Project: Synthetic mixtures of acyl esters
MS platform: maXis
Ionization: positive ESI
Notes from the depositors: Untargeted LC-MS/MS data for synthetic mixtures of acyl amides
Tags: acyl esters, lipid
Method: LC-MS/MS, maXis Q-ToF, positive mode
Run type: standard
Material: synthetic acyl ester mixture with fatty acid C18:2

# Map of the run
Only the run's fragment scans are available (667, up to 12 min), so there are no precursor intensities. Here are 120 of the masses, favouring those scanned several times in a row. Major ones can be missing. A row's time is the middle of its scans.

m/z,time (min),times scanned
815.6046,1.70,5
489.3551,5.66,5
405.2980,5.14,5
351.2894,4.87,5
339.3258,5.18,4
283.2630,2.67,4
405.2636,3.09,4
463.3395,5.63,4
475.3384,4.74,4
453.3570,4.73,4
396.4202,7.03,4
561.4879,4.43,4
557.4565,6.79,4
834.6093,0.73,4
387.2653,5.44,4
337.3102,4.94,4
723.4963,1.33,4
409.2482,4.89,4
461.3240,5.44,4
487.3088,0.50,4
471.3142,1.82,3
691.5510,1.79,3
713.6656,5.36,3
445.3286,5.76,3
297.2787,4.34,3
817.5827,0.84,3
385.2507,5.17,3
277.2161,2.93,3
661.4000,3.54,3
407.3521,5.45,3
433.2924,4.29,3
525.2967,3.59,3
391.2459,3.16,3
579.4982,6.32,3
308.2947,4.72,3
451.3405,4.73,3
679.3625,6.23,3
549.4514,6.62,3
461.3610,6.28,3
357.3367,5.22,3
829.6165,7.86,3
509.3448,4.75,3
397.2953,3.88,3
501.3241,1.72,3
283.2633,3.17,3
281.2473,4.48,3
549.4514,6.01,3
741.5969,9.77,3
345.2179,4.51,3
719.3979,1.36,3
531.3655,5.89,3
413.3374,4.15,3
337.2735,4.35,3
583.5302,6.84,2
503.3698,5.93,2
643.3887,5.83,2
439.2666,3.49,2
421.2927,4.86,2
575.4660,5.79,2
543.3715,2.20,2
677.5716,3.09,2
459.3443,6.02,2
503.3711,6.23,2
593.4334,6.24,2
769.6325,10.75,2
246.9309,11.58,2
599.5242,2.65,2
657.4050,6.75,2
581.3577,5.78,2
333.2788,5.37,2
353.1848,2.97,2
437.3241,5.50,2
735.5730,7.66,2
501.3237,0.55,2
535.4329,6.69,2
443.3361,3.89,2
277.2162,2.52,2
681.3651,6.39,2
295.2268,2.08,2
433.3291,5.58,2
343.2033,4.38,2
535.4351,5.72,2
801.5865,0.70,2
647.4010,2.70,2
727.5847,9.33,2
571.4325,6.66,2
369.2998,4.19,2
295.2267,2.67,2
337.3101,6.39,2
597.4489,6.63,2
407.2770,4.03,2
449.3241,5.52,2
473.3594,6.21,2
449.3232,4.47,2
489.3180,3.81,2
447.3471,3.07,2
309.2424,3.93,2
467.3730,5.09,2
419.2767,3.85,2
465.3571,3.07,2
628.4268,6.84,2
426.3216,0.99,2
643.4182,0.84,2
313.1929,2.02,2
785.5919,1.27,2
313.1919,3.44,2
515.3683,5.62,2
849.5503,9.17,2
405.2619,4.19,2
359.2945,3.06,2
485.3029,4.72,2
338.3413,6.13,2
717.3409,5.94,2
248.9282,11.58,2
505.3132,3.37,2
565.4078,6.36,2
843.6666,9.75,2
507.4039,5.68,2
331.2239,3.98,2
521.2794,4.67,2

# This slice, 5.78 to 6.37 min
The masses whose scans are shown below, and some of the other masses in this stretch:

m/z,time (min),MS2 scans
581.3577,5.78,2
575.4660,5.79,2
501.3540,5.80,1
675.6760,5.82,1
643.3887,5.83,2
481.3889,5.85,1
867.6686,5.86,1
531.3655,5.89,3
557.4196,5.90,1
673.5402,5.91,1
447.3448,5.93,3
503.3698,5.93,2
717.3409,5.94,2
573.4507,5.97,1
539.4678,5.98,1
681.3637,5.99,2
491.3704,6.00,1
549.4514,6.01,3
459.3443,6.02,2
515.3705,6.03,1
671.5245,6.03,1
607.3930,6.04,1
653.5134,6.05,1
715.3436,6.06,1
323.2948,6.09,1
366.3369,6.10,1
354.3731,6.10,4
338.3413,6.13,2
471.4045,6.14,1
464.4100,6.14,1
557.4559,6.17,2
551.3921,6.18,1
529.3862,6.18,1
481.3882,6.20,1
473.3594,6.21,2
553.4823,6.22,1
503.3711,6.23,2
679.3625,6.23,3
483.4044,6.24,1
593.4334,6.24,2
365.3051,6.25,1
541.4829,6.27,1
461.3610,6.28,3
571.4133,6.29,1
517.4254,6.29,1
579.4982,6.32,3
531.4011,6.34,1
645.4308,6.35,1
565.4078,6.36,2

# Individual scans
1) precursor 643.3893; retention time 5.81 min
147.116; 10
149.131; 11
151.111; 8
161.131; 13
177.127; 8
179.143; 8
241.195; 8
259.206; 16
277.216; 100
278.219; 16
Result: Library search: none. Formula: undetermined.

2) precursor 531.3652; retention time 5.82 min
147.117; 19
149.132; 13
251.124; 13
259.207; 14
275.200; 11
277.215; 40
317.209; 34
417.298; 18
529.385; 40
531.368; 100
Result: Likely formula C30H52O6 ([M+Na]+, ion C30H52NaO6+). Estimated probability 0.94.
Assigned peaks:
251.124: C12H20NaO4+
275.200: C18H27O2+
317.209: C18H30NaO3+
531.368: precursor

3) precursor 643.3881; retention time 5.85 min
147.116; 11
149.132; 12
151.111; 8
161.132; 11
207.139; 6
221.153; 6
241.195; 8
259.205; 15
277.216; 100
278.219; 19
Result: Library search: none. Formula: undetermined.

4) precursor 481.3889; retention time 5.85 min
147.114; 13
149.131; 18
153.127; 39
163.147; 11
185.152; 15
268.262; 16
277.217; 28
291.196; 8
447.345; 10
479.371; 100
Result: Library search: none. Formula: undetermined.

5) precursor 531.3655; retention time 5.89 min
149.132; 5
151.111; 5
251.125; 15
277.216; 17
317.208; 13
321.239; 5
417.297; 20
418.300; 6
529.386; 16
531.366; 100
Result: Likely formula C30H52O6 ([M+Na]+, ion C30H52NaO6+). Estimated probability 0.93.
Assigned peaks:
251.125: C12H20NaO4+
317.208: C18H30NaO3+
321.239: C18H34NaO3+
531.366: precursor

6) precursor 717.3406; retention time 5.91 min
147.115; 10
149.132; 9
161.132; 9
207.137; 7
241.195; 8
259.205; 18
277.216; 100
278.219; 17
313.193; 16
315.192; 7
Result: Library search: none. Formula: undetermined.

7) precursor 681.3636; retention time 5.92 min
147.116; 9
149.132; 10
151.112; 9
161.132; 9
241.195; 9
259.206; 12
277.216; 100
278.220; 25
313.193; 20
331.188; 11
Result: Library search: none. Formula: undetermined.

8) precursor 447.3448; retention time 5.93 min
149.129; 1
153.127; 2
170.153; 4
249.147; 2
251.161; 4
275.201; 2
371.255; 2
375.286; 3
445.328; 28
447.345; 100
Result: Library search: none. Formula: undetermined.

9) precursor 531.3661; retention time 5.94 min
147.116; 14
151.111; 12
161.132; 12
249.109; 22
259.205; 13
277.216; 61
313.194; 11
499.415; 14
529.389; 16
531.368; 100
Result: Likely formula C30H52O6 ([M+Na]+, ion C30H52NaO6+). Estimated probability 0.93.
Assigned peaks:
249.109: C12H18NaO4+
259.205: C18H27O+
531.368: precursor

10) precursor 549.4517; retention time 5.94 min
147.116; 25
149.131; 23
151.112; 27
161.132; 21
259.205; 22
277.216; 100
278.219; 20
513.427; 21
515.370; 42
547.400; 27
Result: Likely formula C34H60O5 ([M+H]+, ion C34H61O5+). Estimated probability 0.94.
Assigned peaks:
259.205: C18H27O+
513.427: C34H57O3+

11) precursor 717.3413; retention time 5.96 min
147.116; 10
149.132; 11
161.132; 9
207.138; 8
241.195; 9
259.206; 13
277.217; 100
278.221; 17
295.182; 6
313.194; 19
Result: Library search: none. Formula: undetermined.

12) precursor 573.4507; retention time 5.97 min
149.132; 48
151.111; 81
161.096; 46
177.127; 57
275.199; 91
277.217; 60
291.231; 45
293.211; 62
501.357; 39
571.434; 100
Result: Likely formula C36H60O5 ([M+H]+, ion C36H61O5+). Estimated probability 0.84.
Assigned peaks:
161.096: C11H13O+
177.127: C12H17O+
275.199: C18H27O2+
291.231: C19H31O2+
293.211: C18H29O3+
501.357: C31H49O5+

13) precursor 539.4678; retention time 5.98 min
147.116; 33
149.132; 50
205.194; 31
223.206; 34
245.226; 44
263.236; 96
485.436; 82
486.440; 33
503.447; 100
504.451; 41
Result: C33H63O5+ fits the precursor's mass; [M+H]+ of C33H62O5. Structure not assigned.
Assigned peaks:
205.194: C15H25+
223.206: C15H27O+
245.226: C18H29+
263.236: C18H31O+
485.436: C33H57O2+
503.447: C33H59O3+

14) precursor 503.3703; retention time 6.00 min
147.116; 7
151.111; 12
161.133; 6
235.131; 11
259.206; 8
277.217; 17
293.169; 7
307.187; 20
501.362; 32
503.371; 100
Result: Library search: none. Formula: undetermined.

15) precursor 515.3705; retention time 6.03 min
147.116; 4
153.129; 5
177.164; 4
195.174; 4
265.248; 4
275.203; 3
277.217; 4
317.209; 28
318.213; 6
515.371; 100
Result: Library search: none. Formula: undetermined.

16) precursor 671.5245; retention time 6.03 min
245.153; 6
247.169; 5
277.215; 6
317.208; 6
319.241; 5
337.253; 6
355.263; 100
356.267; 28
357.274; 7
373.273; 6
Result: Lipid *OC1CCC2(C)C(C1)CC(O)C1C2CC(O)C2(C)C(C(C)CCC(=O)O)CCC12 with * = one 18:2 acyl chain (C42H70O6, [M+H]+), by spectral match.
Assigned peaks:
245.153: C16H21O2+
247.169: C16H23O2+
319.241: C24H31+
337.253: C24H33O+
355.263: C24H35O2+
373.273: C24H37O3+

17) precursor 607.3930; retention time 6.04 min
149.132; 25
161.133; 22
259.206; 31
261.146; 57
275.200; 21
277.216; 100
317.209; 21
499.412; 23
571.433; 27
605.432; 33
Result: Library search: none. Formula: undetermined.

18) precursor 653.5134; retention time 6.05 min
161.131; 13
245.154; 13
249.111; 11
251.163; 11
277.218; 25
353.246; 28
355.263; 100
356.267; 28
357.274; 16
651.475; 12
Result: Appears at about the same time as scan 16, and together they fit one molecule, C42H70O6, as [M+H]+ there and [M+H-H2O]+ here. So this ion is probably C42H69O5+.
Assigned peaks:
249.111: C14H17O4+
251.163: C15H23O3+
353.246: C24H33O2+
355.263: C24H35O2+

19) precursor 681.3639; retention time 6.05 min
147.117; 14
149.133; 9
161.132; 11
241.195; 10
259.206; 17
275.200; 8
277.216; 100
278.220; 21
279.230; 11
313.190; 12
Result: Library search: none. Formula: undetermined.

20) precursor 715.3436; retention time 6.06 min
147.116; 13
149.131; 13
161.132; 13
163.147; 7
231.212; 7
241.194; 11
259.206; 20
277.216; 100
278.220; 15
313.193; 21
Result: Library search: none. Formula: undetermined.

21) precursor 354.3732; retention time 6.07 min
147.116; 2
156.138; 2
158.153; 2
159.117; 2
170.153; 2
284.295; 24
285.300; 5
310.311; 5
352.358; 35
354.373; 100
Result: Ion formula probably C23H48NO+.

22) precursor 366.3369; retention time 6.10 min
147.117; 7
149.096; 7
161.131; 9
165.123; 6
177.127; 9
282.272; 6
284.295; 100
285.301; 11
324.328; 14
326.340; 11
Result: Ion formula probably C23H44NO2+. Estimated probability 0.80.
Assigned peaks:
149.096: C10H13O+
177.127: C12H17O+
284.295: C18H38NO+

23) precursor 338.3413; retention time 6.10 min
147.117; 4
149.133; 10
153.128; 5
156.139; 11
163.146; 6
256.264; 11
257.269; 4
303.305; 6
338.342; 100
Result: Ion formula probably C22H44NO+.

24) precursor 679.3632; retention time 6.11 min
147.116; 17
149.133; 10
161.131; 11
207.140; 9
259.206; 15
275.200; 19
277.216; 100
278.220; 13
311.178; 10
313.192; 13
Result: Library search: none. Formula: undetermined.

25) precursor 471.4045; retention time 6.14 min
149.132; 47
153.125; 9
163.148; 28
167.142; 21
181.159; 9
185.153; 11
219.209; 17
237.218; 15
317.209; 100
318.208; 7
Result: Ion formula probably C28H55O5+. Estimated probability 0.82. Likely class: Fatty Acyls.
Assigned peaks:
167.142: C11H19O+
181.159: C12H21O+
185.153: C11H21O2+
219.209: C16H27+
Candidates for C28H54O5 [M+H]+, with the chance of each:
2-(14-hydroxytetradecanoyloxy)tetradecanoic acid, CCCCCCCCCCCCC(OC(=O)CCCCCCCCCCCCCO)C(=O)O (0.10)
other (0.90)

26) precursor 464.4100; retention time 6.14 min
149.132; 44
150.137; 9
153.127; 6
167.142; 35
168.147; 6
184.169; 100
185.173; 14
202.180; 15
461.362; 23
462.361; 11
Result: The ion is C29H54NO3+. Estimated probability 0.94.
Assigned peaks:
167.142: C11H19O+
184.169: C11H22NO+
202.180: C11H24NO2+

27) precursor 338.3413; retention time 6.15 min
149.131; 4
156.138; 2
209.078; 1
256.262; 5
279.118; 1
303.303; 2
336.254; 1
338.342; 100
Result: Likely formula C22H43NO ([M+H]+, ion C22H44NO+).

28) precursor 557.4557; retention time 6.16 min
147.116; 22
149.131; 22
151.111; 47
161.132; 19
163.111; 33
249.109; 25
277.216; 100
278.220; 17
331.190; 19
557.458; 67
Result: The ion is C36H61O4+. Estimated probability 0.99. Likely class: Fatty Acyls.
Assigned peaks:
331.190: C20H27O4+
557.458: precursor

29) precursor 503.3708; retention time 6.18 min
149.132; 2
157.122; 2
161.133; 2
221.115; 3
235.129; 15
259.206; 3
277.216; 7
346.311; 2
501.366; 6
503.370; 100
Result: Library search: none. Formula: undetermined. Fragments with one fitting formula: 157.122 C9H17O2+.

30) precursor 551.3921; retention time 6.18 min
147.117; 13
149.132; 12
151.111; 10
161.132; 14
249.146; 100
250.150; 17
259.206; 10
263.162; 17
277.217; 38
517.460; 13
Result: Likely formula C30H56O7 ([M+Na]+, ion C30H56NaO7+). A better scan would help confirm this. Estimated probability 0.81.
Assigned peaks:
249.146: C13H22NaO3+
259.206: C18H27O+
263.162: C14H24NaO3+

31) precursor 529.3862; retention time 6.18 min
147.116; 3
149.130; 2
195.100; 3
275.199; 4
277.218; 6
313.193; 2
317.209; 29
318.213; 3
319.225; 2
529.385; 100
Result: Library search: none. Formula: undetermined.

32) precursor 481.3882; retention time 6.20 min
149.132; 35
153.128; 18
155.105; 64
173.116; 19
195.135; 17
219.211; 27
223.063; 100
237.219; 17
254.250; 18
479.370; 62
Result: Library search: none. Formula: undetermined.

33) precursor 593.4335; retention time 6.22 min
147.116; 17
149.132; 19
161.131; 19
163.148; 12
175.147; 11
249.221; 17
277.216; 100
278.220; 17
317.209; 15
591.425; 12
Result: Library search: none. Formula: undetermined.

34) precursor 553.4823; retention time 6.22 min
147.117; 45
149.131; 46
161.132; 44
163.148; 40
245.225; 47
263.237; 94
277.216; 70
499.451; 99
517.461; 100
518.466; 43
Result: Likely formula C34H64O5 ([M+H]+, ion C34H65O5+). Estimated probability 0.89.
Assigned peaks:
245.225: C18H29+
263.237: C18H31O+
499.451: C34H59O2+
517.461: C34H61O3+

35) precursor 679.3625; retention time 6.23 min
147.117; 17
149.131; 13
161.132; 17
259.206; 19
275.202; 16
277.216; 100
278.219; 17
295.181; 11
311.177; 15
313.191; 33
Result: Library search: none. Formula: undetermined.

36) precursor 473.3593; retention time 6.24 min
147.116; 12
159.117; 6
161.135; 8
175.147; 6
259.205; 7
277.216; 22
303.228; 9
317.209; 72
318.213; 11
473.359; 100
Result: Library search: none. Formula: undetermined.

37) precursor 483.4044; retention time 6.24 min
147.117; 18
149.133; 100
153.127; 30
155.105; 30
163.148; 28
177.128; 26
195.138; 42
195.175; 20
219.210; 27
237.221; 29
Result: Ion formula probably C29H55O5+. Estimated probability 0.59.
Assigned peaks:
155.105: C9H15O2+
177.128: C12H17O+
195.138: C12H19O2+
219.210: C16H27+
237.221: C16H29O+

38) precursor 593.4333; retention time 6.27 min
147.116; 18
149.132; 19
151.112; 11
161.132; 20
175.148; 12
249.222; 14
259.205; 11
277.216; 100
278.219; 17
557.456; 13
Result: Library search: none. Formula: undetermined. Mass differences fit HCl to 557.456.

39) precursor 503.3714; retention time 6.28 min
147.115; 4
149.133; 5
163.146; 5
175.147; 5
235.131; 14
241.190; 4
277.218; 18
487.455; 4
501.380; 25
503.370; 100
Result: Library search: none. Formula: undetermined.

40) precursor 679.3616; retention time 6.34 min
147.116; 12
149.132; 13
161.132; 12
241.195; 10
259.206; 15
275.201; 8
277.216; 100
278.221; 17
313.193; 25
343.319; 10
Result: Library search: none. Formula: undetermined.

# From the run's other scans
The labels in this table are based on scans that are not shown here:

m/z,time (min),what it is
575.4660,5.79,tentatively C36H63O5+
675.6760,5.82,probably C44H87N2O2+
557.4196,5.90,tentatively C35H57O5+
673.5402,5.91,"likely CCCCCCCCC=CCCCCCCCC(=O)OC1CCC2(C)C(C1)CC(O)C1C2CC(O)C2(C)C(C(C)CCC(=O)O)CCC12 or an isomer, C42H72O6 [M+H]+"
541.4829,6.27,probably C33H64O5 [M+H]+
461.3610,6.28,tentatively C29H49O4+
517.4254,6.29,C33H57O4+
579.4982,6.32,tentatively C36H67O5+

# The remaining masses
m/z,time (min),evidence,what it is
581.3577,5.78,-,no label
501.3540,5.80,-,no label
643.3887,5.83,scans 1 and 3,no label
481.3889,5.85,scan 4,no label
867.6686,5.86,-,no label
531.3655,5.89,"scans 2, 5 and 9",probably C30H52O6 [M+Na]+
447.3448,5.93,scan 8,no label
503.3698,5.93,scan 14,no label
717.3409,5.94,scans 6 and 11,no label
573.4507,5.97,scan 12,probably C36H60O5 [M+H]+
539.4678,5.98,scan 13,probably C33H62O5 [M+H]+
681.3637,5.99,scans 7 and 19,no label
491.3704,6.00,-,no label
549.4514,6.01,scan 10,probably C34H60O5 [M+H]+
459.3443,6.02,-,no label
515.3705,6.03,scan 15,no label
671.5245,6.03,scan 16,probably C42H70O6 [M+H]+
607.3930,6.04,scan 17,no label
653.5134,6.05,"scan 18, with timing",probably [M+H-H2O]+ of the molecule that gives 671.5245 (C42H70O6)
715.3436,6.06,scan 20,no label
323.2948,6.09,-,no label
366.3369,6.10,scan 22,tentatively C23H44NO2+
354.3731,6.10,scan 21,tentatively C23H48NO+
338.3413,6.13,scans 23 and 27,probably C22H43NO [M+H]+
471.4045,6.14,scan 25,tentatively C28H55O5+
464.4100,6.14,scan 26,C29H54NO3+
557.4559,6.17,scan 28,C36H61O4+
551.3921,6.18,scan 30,probably C30H56O7 [M+Na]+
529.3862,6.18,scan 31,no label
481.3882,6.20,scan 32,no label
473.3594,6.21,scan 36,no label
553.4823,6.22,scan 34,probably C34H64O5 [M+H]+
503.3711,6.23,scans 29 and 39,no label
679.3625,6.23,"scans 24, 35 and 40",no label
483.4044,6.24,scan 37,tentatively C29H55O5+
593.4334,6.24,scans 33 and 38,no label
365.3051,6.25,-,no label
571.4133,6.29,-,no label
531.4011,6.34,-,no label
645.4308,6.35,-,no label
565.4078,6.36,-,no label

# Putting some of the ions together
- At 6.03 min, 2 masses probably come from one molecule, C42H70O6: 671.5245 [M+H]+ and 653.5134 [M+H-H2O]+.